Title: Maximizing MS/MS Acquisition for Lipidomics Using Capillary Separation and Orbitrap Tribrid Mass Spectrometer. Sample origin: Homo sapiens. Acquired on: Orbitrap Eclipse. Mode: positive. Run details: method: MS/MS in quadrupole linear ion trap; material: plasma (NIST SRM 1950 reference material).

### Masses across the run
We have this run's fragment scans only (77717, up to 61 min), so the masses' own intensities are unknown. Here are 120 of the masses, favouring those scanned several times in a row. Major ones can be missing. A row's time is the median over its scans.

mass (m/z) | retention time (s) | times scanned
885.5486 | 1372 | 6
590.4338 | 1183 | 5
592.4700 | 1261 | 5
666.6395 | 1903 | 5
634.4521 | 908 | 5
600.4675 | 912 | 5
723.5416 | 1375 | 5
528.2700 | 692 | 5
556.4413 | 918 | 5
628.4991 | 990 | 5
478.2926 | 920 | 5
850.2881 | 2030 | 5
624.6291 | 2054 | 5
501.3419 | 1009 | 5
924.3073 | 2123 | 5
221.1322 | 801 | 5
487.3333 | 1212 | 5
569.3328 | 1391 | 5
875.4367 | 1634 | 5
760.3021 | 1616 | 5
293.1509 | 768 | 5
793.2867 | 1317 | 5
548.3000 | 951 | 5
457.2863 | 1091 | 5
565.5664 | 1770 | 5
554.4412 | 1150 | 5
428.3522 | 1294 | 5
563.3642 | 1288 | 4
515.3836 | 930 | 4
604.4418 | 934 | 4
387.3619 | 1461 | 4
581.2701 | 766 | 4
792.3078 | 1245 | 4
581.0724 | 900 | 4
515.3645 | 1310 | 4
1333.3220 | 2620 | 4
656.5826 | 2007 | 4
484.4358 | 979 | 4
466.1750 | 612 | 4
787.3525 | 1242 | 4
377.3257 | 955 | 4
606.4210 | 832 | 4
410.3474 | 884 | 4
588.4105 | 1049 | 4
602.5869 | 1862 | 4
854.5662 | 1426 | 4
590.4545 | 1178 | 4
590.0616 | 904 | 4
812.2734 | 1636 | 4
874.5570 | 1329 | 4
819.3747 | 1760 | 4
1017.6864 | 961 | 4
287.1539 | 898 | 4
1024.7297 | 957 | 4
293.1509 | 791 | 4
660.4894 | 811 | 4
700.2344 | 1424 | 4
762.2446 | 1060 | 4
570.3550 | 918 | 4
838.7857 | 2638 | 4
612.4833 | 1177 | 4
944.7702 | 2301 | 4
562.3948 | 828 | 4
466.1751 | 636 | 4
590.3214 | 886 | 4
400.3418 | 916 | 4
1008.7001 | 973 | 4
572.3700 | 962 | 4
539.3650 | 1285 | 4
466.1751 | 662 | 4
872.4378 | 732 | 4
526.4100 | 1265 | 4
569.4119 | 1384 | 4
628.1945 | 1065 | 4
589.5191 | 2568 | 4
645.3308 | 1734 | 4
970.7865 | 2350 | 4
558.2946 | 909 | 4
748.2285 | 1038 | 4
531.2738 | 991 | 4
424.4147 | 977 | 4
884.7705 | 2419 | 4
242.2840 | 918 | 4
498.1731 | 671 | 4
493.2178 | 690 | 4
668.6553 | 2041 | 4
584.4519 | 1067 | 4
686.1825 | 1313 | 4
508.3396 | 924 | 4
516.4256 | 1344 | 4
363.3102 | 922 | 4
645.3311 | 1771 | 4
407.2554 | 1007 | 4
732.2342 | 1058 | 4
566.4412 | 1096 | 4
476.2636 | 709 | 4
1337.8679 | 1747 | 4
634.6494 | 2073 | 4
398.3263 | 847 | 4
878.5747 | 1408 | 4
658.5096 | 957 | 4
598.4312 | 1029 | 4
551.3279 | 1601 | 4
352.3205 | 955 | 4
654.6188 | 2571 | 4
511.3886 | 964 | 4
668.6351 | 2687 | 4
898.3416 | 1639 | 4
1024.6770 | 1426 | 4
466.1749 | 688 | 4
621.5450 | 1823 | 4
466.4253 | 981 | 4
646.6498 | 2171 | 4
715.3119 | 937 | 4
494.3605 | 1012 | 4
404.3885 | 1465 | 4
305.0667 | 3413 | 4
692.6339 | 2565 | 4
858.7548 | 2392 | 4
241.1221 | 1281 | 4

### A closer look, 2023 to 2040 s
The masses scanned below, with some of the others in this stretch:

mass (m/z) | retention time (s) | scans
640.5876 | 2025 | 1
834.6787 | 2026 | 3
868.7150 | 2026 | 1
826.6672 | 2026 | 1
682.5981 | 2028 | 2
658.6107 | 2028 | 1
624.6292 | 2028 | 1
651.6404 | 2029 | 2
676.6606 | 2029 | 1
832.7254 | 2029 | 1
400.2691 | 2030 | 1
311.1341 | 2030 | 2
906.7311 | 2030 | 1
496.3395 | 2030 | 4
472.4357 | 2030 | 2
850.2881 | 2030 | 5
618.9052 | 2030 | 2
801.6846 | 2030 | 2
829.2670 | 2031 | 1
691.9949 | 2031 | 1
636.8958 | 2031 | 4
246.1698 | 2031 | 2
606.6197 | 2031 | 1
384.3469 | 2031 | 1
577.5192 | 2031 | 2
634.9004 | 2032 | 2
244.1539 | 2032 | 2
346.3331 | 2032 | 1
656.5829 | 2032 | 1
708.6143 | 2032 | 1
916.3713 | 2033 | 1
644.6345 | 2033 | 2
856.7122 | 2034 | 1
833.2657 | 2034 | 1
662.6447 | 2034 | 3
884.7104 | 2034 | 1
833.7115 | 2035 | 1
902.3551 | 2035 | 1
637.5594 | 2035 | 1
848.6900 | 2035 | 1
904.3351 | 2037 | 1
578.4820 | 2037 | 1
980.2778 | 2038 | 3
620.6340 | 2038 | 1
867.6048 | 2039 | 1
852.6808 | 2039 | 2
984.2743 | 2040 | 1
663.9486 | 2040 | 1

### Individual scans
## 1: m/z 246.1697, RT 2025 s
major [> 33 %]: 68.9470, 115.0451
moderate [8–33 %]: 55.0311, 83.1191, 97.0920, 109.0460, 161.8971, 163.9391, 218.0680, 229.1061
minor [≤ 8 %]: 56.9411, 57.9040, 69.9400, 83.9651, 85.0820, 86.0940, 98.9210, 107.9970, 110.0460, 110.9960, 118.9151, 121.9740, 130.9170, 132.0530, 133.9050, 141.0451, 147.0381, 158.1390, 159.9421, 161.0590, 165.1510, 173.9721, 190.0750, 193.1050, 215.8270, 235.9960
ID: Ion formula probably C12H24NO4+. Much of the strong signal is not assigned to this ion.

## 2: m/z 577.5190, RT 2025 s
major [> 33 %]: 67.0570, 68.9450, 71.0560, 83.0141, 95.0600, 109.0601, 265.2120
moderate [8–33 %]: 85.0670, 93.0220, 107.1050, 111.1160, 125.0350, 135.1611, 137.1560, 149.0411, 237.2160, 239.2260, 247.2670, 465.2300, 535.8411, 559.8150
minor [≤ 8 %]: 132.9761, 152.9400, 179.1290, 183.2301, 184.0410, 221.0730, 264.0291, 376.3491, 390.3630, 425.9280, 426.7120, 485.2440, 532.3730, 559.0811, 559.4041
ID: No confident formula. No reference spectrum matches.

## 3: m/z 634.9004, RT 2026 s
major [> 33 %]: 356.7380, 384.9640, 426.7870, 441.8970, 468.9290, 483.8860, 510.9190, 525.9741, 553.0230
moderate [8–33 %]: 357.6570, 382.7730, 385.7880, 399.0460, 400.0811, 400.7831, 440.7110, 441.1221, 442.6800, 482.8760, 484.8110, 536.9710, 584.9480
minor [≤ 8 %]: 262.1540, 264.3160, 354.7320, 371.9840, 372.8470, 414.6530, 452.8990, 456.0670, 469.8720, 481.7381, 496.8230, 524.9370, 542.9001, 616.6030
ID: Likely inorganic or metal-containing ion.

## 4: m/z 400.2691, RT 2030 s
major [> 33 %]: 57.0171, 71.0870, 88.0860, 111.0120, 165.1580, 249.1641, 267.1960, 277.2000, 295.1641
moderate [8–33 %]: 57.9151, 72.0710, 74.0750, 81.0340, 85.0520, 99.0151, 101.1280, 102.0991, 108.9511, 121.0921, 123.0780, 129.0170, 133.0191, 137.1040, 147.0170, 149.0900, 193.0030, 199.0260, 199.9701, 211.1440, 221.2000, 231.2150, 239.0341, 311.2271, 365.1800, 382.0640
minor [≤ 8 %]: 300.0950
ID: Ion formula probably C21H38NO6+. Much of the strong signal is not assigned to this ion.

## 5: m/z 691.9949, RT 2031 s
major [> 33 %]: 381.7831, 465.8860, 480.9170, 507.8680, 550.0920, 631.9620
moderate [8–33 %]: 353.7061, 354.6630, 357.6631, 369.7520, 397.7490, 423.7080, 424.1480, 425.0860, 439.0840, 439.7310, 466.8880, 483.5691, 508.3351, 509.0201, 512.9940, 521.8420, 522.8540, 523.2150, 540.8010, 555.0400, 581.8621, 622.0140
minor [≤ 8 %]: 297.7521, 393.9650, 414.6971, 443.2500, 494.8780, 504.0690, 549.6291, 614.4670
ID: Likely inorganic or metal-containing ion.

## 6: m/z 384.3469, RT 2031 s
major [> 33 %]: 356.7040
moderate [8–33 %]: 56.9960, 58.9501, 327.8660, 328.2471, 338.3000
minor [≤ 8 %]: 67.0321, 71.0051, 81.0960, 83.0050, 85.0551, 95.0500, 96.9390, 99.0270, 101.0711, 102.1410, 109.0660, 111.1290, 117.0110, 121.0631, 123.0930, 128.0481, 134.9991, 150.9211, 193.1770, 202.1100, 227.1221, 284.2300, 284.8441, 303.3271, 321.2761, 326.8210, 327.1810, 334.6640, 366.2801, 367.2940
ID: Ion formula probably C23H46NO3+. Much of the strong signal is not assigned to this ion.

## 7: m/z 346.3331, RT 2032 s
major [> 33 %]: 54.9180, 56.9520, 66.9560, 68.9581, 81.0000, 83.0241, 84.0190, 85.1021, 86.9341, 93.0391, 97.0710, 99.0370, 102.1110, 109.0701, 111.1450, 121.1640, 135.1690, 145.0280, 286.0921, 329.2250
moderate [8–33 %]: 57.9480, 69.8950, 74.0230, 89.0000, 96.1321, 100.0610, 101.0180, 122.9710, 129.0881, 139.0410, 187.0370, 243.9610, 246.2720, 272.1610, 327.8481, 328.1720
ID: No confident formula. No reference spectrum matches.

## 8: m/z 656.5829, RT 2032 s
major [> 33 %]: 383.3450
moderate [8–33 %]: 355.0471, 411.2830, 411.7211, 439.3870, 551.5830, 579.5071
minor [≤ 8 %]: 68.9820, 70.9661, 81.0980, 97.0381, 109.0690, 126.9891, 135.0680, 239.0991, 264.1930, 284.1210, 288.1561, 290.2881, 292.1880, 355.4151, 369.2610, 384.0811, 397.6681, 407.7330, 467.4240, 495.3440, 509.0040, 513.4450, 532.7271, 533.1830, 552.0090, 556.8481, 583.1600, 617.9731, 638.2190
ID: Ion formula probably C39H78NO6+.

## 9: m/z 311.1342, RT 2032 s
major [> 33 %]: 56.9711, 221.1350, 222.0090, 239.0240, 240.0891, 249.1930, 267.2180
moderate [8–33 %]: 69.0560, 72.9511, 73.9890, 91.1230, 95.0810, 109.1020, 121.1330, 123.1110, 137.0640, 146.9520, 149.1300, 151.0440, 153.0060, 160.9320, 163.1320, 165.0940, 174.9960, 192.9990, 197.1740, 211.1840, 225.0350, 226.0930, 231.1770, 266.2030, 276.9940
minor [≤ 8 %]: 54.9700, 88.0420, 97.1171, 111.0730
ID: Likely siloxane background ion. This scan alone may not settle the call.

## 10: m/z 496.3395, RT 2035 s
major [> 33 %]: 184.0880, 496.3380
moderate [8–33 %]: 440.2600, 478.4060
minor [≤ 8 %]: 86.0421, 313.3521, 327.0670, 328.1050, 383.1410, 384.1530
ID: Composition C24H51NO7P+; not identified further. Class: Glycerophospholipids. This scan alone may not settle the call.

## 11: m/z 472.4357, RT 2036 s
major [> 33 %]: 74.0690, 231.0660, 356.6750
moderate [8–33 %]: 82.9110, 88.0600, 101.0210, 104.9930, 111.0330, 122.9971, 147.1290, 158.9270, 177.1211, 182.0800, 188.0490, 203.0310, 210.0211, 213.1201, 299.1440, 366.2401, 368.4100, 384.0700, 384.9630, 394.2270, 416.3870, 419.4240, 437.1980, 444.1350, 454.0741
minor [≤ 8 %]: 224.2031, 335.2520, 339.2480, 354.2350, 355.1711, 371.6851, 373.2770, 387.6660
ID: Ion formula probably C28H58NO4+.

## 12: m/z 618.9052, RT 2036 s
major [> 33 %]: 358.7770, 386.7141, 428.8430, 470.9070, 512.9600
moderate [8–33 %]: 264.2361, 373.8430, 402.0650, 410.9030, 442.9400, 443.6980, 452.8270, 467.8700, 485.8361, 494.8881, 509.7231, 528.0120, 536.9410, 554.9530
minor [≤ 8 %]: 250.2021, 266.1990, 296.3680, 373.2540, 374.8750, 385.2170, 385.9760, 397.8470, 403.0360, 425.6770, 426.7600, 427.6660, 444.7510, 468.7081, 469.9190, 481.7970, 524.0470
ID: Likely inorganic or metal-containing ion.

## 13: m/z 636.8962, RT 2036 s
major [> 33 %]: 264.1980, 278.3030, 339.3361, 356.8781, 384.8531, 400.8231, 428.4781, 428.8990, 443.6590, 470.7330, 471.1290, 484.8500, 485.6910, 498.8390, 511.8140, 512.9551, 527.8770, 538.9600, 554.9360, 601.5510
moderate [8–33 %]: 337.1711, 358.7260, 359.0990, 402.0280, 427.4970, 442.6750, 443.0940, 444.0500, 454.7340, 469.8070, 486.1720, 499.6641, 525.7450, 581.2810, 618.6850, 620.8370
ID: Likely inorganic or metal-containing ion.

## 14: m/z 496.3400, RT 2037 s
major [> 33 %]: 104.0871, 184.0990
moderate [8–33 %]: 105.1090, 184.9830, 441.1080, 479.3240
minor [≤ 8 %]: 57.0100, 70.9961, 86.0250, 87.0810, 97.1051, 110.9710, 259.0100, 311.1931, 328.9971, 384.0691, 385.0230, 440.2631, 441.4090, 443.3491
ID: Composition C24H51NO7P+; not identified further. This scan alone may not settle the call. Much of the strong signal is not assigned to this ion.

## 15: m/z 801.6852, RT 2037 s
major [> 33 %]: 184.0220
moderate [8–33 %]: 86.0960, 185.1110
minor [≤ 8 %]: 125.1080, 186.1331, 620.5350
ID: Ion formula probably C46H94N2O6P+. Much of the strong signal is not assigned to this ion.

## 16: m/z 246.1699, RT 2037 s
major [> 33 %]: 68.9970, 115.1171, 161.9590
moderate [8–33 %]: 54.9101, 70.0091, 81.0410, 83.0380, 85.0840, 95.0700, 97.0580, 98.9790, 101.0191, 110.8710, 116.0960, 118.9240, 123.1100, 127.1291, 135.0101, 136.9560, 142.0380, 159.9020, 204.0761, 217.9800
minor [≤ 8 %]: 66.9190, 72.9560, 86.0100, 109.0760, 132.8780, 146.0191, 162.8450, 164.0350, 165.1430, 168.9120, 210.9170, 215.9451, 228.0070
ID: Ion formula probably C12H24NO4+. Much of the strong signal is not assigned to this ion.

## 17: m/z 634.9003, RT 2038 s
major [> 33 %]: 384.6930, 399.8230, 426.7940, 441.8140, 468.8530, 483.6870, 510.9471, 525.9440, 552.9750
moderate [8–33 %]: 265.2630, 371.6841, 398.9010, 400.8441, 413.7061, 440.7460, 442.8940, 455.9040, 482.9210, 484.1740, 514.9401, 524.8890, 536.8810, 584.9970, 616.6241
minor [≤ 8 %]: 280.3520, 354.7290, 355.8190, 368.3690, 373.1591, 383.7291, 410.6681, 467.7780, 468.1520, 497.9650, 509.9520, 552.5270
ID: Likely inorganic or metal-containing ion.

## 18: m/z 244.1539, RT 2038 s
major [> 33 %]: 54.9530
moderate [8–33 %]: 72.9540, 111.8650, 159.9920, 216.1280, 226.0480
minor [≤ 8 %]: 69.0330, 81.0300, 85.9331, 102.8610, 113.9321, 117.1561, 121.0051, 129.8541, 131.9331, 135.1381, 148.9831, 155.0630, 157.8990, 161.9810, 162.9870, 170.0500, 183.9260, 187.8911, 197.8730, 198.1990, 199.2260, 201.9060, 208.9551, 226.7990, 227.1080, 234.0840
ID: Ion formula probably C12H22NO4+. This scan alone may not settle the call. Much of the strong signal is not assigned to this ion.

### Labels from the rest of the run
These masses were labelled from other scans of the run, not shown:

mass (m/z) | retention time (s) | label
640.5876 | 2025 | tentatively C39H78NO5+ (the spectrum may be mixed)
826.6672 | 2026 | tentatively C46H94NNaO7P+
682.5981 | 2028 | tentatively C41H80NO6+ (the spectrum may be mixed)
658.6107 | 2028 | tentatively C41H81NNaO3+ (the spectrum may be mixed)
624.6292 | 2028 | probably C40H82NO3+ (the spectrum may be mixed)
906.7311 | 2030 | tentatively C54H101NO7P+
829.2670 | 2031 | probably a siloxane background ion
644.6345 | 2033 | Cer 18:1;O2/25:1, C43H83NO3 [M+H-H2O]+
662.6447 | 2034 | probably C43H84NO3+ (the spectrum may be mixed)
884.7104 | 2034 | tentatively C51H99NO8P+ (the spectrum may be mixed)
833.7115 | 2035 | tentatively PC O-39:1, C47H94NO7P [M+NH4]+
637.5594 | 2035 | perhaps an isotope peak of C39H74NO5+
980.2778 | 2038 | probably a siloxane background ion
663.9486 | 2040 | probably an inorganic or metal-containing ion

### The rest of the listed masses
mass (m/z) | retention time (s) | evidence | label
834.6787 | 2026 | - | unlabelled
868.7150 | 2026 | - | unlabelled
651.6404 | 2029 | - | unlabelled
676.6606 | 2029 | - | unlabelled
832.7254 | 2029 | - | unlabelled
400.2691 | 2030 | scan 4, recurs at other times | tentatively C21H38NO6+ (the spectrum may be mixed) (perhaps background, or a peak's tail)
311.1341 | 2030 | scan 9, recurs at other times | probably a siloxane background ion (perhaps background, or a peak's tail)
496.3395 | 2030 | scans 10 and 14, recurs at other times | probably C24H51NO7P+ (perhaps background, or a peak's tail)
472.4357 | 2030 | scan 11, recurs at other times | tentatively C28H58NO4+ (perhaps background, or a peak's tail)
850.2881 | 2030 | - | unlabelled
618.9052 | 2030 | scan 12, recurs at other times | probably an inorganic or metal-containing ion (perhaps background, or a peak's tail)
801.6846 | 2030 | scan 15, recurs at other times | tentatively C46H94N2O6P+ (the spectrum may be mixed) (perhaps background, or a peak's tail)
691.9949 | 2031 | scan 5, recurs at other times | probably an inorganic or metal-containing ion (perhaps background, or a peak's tail)
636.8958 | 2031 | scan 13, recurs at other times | probably an inorganic or metal-containing ion (perhaps background, or a peak's tail)
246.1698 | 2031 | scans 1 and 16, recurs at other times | tentatively C12H24NO4+ (the spectrum may be mixed) (perhaps background, or a peak's tail)
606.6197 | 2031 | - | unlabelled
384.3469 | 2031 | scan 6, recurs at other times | tentatively C23H46NO3+ (the spectrum may be mixed) (perhaps background, or a peak's tail)
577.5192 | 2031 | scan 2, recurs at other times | unlabelled (perhaps background, or a peak's tail)
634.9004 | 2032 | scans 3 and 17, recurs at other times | probably an inorganic or metal-containing ion (perhaps background, or a peak's tail)
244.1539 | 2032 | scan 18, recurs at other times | tentatively C12H22NO4+ (the spectrum may be mixed) (perhaps background, or a peak's tail)
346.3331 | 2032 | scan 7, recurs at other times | unlabelled (perhaps background, or a peak's tail)
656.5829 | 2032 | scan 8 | tentatively C39H78NO6+
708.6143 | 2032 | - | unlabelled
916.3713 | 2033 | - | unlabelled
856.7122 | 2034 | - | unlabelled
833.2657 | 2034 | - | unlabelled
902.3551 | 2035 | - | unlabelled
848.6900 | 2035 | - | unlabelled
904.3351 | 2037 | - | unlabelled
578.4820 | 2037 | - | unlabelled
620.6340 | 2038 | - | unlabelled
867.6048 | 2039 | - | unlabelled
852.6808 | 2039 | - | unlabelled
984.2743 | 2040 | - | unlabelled